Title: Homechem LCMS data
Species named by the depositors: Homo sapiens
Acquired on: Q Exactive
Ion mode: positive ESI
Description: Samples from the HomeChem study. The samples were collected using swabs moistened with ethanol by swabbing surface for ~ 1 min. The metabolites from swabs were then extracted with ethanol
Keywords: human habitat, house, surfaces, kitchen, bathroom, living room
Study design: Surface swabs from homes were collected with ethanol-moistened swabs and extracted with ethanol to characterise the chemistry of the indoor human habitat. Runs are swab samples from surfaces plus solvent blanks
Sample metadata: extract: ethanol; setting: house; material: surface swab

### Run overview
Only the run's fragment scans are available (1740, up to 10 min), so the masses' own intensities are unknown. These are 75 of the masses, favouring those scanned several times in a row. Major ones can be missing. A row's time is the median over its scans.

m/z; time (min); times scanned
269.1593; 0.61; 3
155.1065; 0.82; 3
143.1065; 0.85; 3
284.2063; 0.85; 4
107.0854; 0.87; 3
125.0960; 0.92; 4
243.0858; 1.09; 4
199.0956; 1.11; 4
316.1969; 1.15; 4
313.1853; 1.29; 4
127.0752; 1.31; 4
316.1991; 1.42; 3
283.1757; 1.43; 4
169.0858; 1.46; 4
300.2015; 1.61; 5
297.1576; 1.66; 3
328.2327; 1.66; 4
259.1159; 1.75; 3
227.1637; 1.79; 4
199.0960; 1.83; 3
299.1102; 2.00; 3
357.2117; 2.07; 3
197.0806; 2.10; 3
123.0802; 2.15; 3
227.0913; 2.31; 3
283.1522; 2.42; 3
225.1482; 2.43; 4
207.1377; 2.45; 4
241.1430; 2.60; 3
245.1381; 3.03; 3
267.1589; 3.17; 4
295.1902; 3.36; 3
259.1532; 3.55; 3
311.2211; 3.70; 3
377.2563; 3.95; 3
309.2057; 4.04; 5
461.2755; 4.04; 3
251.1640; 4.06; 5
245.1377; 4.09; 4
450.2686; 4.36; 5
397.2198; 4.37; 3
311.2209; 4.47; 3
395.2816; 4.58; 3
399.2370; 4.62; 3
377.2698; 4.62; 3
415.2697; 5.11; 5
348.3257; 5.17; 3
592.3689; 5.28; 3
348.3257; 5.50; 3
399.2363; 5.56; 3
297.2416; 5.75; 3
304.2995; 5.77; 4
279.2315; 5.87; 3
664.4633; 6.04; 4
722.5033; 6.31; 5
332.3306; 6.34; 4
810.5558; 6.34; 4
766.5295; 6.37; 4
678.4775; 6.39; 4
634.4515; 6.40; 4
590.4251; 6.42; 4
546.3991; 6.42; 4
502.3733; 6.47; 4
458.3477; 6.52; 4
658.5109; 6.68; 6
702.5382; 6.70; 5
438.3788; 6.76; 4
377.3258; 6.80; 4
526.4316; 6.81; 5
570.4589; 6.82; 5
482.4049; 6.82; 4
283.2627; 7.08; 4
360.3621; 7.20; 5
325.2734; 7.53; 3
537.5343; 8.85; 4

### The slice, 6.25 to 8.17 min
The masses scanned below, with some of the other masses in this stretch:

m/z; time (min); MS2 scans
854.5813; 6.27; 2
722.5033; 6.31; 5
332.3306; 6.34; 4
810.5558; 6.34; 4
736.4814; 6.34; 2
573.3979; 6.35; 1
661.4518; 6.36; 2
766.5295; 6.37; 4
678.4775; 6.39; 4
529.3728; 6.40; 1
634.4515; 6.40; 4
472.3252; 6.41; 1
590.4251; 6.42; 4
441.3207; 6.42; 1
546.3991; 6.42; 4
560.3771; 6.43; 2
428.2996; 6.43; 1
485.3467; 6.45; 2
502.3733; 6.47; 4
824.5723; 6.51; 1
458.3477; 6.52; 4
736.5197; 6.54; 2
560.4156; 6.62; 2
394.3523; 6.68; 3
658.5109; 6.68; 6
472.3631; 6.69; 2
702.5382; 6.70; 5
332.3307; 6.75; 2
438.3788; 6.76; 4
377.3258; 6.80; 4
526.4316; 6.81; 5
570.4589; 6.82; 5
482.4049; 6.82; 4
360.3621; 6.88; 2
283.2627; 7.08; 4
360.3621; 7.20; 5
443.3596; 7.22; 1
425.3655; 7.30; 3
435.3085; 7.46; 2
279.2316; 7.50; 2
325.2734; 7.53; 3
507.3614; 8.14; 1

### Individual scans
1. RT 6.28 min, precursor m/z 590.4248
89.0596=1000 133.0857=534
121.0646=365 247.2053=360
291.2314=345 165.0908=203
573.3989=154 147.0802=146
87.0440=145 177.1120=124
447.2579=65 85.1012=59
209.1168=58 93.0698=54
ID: Tentatively CCCCCCCCCc1ccc(OCCOCCOCCOCCOCCOCCOCCOCCO)cc1 or a related isomer (C31H56O9, [M+NH4]+). Estimated probability 0.52.
Peak formulas, by exact mass:
85.1012 C6H13+
87.0440 C4H7O2+
93.0698 C7H9+
121.0646 C8H9O+
147.0802 C10H11O+
165.0908 C10H13O2+
209.1168 C12H17O3+
247.2053 C17H27O+
291.2314 C19H31O2+
447.2579 C22H39O9+
573.3989 C31H57O9+ (NH3 lost)
Ranked candidates for C31H56O9 [M+NH4]+:
CCCCCCCCCc1ccc(OCCOCCOCCOCCOCCOCCOCCOCCO)cc1 0.30
CCCCCCC(C)(C)c1ccc(OCCOCCOCCOCCOCCOCCOCCOCCO)cc1 0.20
none of these 0.50

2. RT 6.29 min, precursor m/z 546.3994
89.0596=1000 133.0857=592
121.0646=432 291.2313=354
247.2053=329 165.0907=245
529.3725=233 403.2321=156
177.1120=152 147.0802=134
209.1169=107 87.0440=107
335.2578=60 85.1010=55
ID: Tentatively CCCCCCCCCc1ccc(OCCOCCOCCOCCOCCOCCOCCO)cc1 or a related isomer (C29H52O8, [M+NH4]+). Estimated probability 0.52. Likely class: Benzene and substituted derivatives.
Peak formulas, by exact mass:
85.1010 C6H13+
87.0440 C4H7O2+
121.0646 C8H9O+
147.0802 C10H11O+
165.0907 C10H13O2+
209.1169 C12H17O3+
247.2053 C17H27O+
291.2313 C19H31O2+
403.2321 C20H35O8+
529.3725 C29H53O8+ (NH3 lost)
Ranked candidates for C29H52O8 [M+NH4]+:
CCCCCCCCCc1ccc(OCCOCCOCCOCCOCCOCCOCCO)cc1 0.22
CCCCCCC(C)(C)c1ccc(OCCOCCOCCOCCOCCOCCOCCO)cc1 0.18
none of these 0.60

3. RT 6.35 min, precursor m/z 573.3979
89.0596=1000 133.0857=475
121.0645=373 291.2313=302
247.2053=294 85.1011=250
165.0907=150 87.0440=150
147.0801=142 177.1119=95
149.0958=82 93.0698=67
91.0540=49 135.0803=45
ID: Elutes with scan 1, and the two masses fit one molecule, C31H56O9, as [M+NH4]+ there and [M+H]+ here. Tentatively CCCCCCCCCc1ccc(OCCOCCOCCOCCOCCOCCOCCOCCO)cc1 or a related isomer (C31H56O9, [M+H]+). Estimated probability 0.52.
Peak formulas, by exact mass:
85.1011 C6H13+
87.0440 C4H7O2+
91.0540 C7H7+
93.0698 C7H9+
121.0645 C8H9O+
147.0801 C10H11O+
149.0958 C10H13O+
165.0907 C10H13O2+
247.2053 C17H27O+
291.2313 C19H31O2+
Ranked candidates for C31H56O9 [M+H]+:
CCCCCCCCCc1ccc(OCCOCCOCCOCCOCCOCCOCCOCCO)cc1 0.25
CCCCCCC(C)(C)c1ccc(OCCOCCOCCOCCOCCOCCOCCOCCO)cc1 0.06
CCC(C)CCC(CC)c1ccc(OCCOCCOCCOCCOCCOCCOCCOCCO)cc1 0.03
none of these 0.66

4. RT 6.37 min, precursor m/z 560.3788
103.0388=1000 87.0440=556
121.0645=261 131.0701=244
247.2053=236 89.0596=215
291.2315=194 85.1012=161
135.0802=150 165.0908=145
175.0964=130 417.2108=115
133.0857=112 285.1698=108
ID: Tentatively CCCCCCCCCc1ccc(OCCOCCOCCOCCOCCOCCOCC(=O)O)cc1 or a related isomer (C29H50O9, [M+NH4]+). Estimated probability 0.52.
Peak formulas, by exact mass:
85.1012 C6H13+
87.0440 C4H7O2+
89.0596 C4H9O2+
103.0388 C4H7O3+
121.0645 C8H9O+
131.0701 C6H11O3+
133.0857 C6H13O3+
165.0908 C10H13O2+
175.0964 C8H15O4+
247.2053 C17H27O+
285.1698 C15H25O5+
291.2315 C19H31O2+
417.2108 C20H33O9+
Ranked candidates for C29H50O9 [M+NH4]+:
CCCCCCCCCc1ccc(OCCOCCOCCOCCOCCOCCOCC(=O)O)cc1 0.36
CCC(C)CCC(CC)c1ccc(OCCOCCOCCOCCOCCOCCOCC(=O)O)cc1 0.08
none of these 0.56

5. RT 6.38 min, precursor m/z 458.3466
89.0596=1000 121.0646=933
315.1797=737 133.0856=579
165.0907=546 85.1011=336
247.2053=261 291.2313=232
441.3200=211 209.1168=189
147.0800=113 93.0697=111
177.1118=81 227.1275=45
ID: C25H48NO6+; most likely C25H44O6 as [M+NH4]+. No structure assigned. Estimated probability 1.00.
Peak formulas, by exact mass:
85.1011 C6H13+
93.0697 C7H9+
121.0646 C8H9O+
147.0800 C10H11O+
165.0907 C10H13O2+
209.1168 C12H17O3+
227.1275 C12H19O4+
247.2053 C17H27O+
315.1797 C16H27O6+
441.3200 C25H45O6+ (NH3 lost)
Ranked candidates for C25H44O6 [M+NH4]+:
CCCCCCC(C)(C)c1ccc(OCCOCCOCCOCCOCCO)cc1 0.28
CCCCCCCCCc1ccc(OCCOCCOCCOCCOCCO)cc1 0.14
none of these 0.58

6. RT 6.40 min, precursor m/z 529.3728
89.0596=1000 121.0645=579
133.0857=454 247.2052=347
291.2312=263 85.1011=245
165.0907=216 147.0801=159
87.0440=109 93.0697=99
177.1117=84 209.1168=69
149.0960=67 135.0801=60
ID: Elutes with scan 2, and the two masses fit one molecule, C29H52O8, as [M+NH4]+ there and [M+H]+ here. So this ion is probably C29H53O8+.
Peak formulas, by exact mass:
85.1011 C6H13+
87.0440 C4H7O2+
93.0697 C7H9+
121.0645 C8H9O+
147.0801 C10H11O+
149.0960 C10H13O+
165.0907 C10H13O2+
209.1168 C12H17O3+
247.2052 C17H27O+
291.2312 C19H31O2+
Ranked candidates for C29H52O8 [M+H]+:
CCCCCCCCCc1ccc(OCCOCCOCCOCCOCCOCCOCCO)cc1 0.22
CCCCCCC(C)(C)c1ccc(OCCOCCOCCOCCOCCOCCOCCO)cc1 0.15
none of these 0.63

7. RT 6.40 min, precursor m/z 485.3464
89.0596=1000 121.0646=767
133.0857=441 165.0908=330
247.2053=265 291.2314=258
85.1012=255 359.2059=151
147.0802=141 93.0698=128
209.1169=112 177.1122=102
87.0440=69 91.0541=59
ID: Tentatively CCCCCCCCCc1ccc(OCCOCCOCCOCCOCCOCCO)cc1 or a related isomer (C27H48O7, [M+H]+). Estimated probability 0.51.
Peak formulas, by exact mass:
85.1012 C6H13+
87.0440 C4H7O2+
91.0541 C7H7+
93.0698 C7H9+
121.0646 C8H9O+
147.0802 C10H11O+
165.0908 C10H13O2+
209.1169 C12H17O3+
247.2053 C17H27O+
291.2314 C19H31O2+
359.2059 C18H31O7+
Ranked candidates for C27H48O7 [M+H]+:
CCCCCCCCCc1ccc(OCCOCCOCCOCCOCCOCCO)cc1 0.12
CCCCCCC(C)(C)c1ccc(OCCOCCOCCOCCOCCOCCO)cc1 0.12
none of these 0.76

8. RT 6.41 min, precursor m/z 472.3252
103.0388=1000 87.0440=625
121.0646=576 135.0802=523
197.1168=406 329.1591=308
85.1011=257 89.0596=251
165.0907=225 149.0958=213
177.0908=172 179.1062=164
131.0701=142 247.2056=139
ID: Tentatively CCCCCCCCCc1ccc(OCCOCCOCCOCCOCC(=O)O)cc1 or a related isomer (C25H42O7, [M+NH4]+). Estimated probability 0.52.
Peak formulas, by exact mass:
85.1011 C6H13+
87.0440 C4H7O2+
103.0388 C4H7O3+
121.0646 C8H9O+
131.0701 C6H11O3+
149.0958 C10H13O+
165.0907 C10H13O2+
177.0908 C11H13O2+
179.1062 C11H15O2+
197.1168 C11H17O3+
247.2056 C17H27O+
329.1591 C16H25O7+
Ranked candidates for C25H42O7 [M+NH4]+:
CCCCCCCCCc1ccc(OCCOCCOCCOCCOCC(=O)O)cc1 0.21
CCC(C)CCC(CC)c1ccc(OCCOCCOCCOCCOCC(=O)O)cc1 0.09
CCCCCCC(C)(C)c1ccc(OCCOCCOCCOCCOCC(=O)O)cc1 (in silico) 0.05
none of these 0.65

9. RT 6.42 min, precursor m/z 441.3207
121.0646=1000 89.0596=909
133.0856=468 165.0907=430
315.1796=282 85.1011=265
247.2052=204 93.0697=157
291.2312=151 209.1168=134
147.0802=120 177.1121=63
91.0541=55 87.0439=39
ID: C25H45O6+; most likely C25H44O6 as [M+H]+. No structure assigned. Estimated probability 0.99.
Peak formulas, by exact mass:
85.1011 C6H13+
91.0541 C7H7+
93.0697 C7H9+
121.0646 C8H9O+
147.0802 C10H11O+
165.0907 C10H13O2+
209.1168 C12H17O3+
247.2052 C17H27O+
291.2312 C19H31O2+
315.1796 C16H27O6+
Ranked candidates for C25H44O6 [M+H]+:
CCCCCCC(C)(C)c1ccc(OCCOCCOCCOCCOCCO)cc1 0.23
CCCCCCCCCc1ccc(OCCOCCOCCOCCOCCO)cc1 0.22
none of these 0.55

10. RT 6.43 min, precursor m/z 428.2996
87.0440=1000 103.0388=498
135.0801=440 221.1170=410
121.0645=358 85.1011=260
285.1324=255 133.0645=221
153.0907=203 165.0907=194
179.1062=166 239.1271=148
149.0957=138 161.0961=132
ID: Tentatively 2-[2-[2-[2-(4-nonylphenoxy)ethoxy]ethoxy]ethoxy]acetic acid, CCCCCCCCCc1ccc(OCCOCCOCCOCC(=O)O)cc1 or a related isomer (C23H38O6, [M+NH4]+). Estimated probability 0.51.
Peak formulas, by exact mass:
85.1011 C6H13+
87.0440 C4H7O2+
103.0388 C4H7O3+
121.0645 C8H9O+
133.0645 C9H9O+
149.0957 C10H13O+
153.0907 C9H13O2+
161.0961 C11H13O+
165.0907 C10H13O2+
179.1062 C11H15O2+
221.1170 C13H17O3+
239.1271 C13H19O4+
285.1324 C14H21O6+
Ranked candidates for C23H38O6 [M+NH4]+:
2-[2-[2-[2-(4-nonylphenoxy)ethoxy]ethoxy]ethoxy]acetic acid, CCCCCCCCCc1ccc(OCCOCCOCCOCC(=O)O)cc1 0.11
CCC(C)CCC(CC)c1ccc(OCCOCCOCCOCC(=O)O)cc1 0.08
none of these 0.81

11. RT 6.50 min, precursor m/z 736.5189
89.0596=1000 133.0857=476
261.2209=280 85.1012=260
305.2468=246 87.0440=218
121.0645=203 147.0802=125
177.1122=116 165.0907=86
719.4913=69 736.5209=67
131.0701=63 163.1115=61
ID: C38H74NO12+; most likely C38H70O12 as [M+NH4]+. No structure assigned. Estimated probability 0.80. Likely class: Phenol ethers.
Peak formulas, by exact mass:
85.1012 C6H13+
87.0440 C4H7O2+
89.0596 C4H9O2+
121.0645 C8H9O+
131.0701 C6H11O3+
133.0857 C6H13O3+
147.0802 C10H11O+
163.1115 C11H15O+
165.0907 C10H13O2+
177.1122 C8H17O4+
261.2209 C18H29O+
305.2468 C20H33O2+
719.4913 C38H71O12+ (NH3 lost)
736.5209 C38H74NO12+ precursor
Ranked candidates for C38H70O12 [M+NH4]+:
CCCCCCCCCCc1ccc(OCCOCCOCCOCCOCCOCCOCCOCCOCCOCCOCCO)cc1 (in silico) 0.12
none of these 0.88

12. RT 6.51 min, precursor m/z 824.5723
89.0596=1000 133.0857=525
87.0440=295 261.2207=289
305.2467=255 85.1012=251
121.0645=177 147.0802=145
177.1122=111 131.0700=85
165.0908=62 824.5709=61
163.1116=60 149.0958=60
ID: C42H82NO14+; most likely C42H78O14 as [M+NH4]+. No structure assigned. Estimated probability 0.89.
Peak formulas, by exact mass:
85.1012 C6H13+
87.0440 C4H7O2+
89.0596 C4H9O2+
121.0645 C8H9O+
131.0700 C6H11O3+
133.0857 C6H13O3+
147.0802 C10H11O+
149.0958 C10H13O+
163.1116 C11H15O+
165.0908 C10H13O2+
177.1122 C8H17O4+
261.2207 C18H29O+
305.2467 C20H33O2+
824.5709 C42H82NO14+ precursor
Ranked candidates for C42H78O14 [M+NH4]+:
CCCCCCCCCCc1ccc(OCCOCCOCCOCCOCCOCCOCCOCCOCCOCCOCCOCCOCCO)cc1 (in silico) 0.13
none of these 0.87

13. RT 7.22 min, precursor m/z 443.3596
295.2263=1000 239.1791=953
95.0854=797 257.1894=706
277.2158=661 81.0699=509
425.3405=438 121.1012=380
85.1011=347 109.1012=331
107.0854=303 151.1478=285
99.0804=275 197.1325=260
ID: By mass alone: 151.1478 C11H19+, 121.1012 C9H13+, 109.1012 C8H13+, 107.0854 C8H11+, 99.0804 C6H11O+, 95.0854 C7H11+, 85.1011 C6H13+, 81.0699 C6H9+. No formula scored well. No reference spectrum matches.

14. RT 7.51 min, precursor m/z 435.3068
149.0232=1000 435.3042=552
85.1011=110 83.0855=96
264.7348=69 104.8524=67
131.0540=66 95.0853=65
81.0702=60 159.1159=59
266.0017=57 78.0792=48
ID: By mass alone: 95.0853 C7H11+, 85.1011 C6H13+, 83.0855 C6H11+, 81.0702 C6H9+. Formula candidates: C24H44NaO5+, score 0.24. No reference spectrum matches.

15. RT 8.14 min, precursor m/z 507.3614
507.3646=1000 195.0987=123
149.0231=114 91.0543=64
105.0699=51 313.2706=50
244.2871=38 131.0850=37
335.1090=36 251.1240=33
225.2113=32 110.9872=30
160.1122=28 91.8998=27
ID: By mass alone: 160.1122 C11H14N+, 131.0850 C10H11+, 105.0699 C8H9+, 91.0543 C7H7+. Possible markers: 91.0543 (benzyl or tropylium). No formula scored well. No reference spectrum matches.

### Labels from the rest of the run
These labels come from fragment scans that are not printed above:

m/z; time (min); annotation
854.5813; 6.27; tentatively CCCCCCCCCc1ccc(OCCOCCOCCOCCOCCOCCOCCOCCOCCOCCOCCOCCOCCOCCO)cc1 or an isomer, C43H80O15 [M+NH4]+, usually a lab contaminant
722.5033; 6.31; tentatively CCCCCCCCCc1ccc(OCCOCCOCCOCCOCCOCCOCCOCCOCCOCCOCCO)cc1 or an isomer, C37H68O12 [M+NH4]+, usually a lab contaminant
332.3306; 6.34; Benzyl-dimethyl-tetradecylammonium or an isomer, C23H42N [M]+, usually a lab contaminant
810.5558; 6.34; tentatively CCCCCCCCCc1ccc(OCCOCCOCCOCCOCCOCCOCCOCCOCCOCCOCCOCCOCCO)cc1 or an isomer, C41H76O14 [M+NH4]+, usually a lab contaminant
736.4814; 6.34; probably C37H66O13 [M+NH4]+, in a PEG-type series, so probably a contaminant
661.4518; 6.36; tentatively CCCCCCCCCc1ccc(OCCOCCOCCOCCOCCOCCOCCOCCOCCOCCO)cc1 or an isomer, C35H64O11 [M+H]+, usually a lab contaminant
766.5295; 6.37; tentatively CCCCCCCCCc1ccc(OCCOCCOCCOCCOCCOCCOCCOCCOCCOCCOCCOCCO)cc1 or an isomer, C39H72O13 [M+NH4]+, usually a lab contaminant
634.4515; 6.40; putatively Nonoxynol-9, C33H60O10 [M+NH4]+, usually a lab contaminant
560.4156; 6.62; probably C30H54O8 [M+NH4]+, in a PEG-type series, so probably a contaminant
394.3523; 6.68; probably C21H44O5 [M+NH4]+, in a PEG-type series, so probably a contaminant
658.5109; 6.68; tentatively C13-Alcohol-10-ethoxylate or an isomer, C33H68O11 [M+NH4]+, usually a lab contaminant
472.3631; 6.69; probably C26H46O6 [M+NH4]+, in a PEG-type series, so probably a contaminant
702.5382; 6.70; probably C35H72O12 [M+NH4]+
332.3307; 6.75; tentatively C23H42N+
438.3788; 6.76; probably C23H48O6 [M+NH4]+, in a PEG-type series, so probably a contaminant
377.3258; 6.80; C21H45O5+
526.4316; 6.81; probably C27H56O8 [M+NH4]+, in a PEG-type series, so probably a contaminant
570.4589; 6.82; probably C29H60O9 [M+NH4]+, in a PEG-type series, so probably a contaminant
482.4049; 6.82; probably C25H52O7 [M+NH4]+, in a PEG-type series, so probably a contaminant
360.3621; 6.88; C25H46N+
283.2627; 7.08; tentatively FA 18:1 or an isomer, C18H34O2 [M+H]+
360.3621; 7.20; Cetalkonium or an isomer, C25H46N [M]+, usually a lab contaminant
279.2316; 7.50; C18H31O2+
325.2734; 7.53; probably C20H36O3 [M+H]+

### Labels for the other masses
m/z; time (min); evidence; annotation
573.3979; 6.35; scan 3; tentatively CCCCCCCCCc1ccc(OCCOCCOCCOCCOCCOCCOCCOCCO)cc1 or an isomer, C31H56O9 [M+H]+, usually a lab contaminant
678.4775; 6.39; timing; probably [M+NH4]+ of the molecule that gives 661.4518 (C35H64O11), usually a lab contaminant
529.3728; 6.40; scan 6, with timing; probably [M+H]+ of the molecule that gives 546.3991 (tentatively CCCCCCCCCc1ccc(OCCOCCOCCOCCOCCOCCOCCO)cc1 or an isomer), usually a lab contaminant
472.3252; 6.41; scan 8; tentatively CCCCCCCCCc1ccc(OCCOCCOCCOCCOCC(=O)O)cc1 or an isomer, C25H42O7 [M+NH4]+, usually a lab contaminant
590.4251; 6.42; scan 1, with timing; probably [M+NH4]+ of the molecule that gives 573.3979 (tentatively CCCCCCCCCc1ccc(OCCOCCOCCOCCOCCOCCOCCOCCO)cc1 or an isomer), usually a lab contaminant
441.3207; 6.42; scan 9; probably C25H44O6 [M+H]+, in a PEG-type series, so probably a contaminant
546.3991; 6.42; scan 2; tentatively CCCCCCCCCc1ccc(OCCOCCOCCOCCOCCOCCOCCO)cc1 or an isomer, C29H52O8 [M+NH4]+, usually a lab contaminant
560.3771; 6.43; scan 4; tentatively CCCCCCCCCc1ccc(OCCOCCOCCOCCOCCOCCOCC(=O)O)cc1 or an isomer, C29H50O9 [M+NH4]+, usually a lab contaminant
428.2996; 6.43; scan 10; tentatively 2-[2-[2-[2-(4-nonylphenoxy)ethoxy]ethoxy]ethoxy]acetic acid or an isomer, C23H38O6 [M+NH4]+, usually a lab contaminant
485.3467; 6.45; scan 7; tentatively CCCCCCCCCc1ccc(OCCOCCOCCOCCOCCOCCO)cc1 or an isomer, C27H48O7 [M+H]+, usually a lab contaminant
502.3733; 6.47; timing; probably [M+NH4]+ of the molecule that gives 485.3467 (tentatively CCCCCCCCCc1ccc(OCCOCCOCCOCCOCCOCCO)cc1 or an isomer), usually a lab contaminant
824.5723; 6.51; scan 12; probably C42H78O14 [M+NH4]+, in a PEG-type series, so probably a contaminant
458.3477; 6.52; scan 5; probably C25H44O6 [M+NH4]+, in a PEG-type series, so probably a contaminant
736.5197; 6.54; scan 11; probably C38H70O12 [M+NH4]+, in a PEG-type series, so probably a contaminant
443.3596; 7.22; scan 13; unlabelled
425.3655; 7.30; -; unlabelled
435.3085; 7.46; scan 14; unlabelled
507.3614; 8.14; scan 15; unlabelled

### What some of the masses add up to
- At 6.35 min, 2 masses probably come from one molecule, tentatively CCCCCCCCCc1ccc(OCCOCCOCCOCCOCCOCCOCCOCCO)cc1 or an isomer (C31H56O9), usually a lab contaminant: 573.3979 [M+H]+ and 590.4251 [M+NH4]+.
- At 6.36 min, 2 masses probably come from one molecule, tentatively CCCCCCCCCc1ccc(OCCOCCOCCOCCOCCOCCOCCOCCOCCOCCO)cc1 or an isomer (C35H64O11), usually a lab contaminant: 661.4518 [M+H]+ and 678.4775 [M+NH4]+.
- At 6.42 min, 2 masses probably come from one molecule, tentatively CCCCCCCCCc1ccc(OCCOCCOCCOCCOCCOCCOCCO)cc1 or an isomer (C29H52O8), usually a lab contaminant: 546.3991 [M+NH4]+ and 529.3728 [M+H]+.
- At 6.45 min, 2 masses probably come from one molecule, tentatively CCCCCCCCCc1ccc(OCCOCCOCCOCCOCCOCCO)cc1 or an isomer (C27H48O7), usually a lab contaminant: 485.3467 [M+H]+ and 502.3733 [M+NH4]+.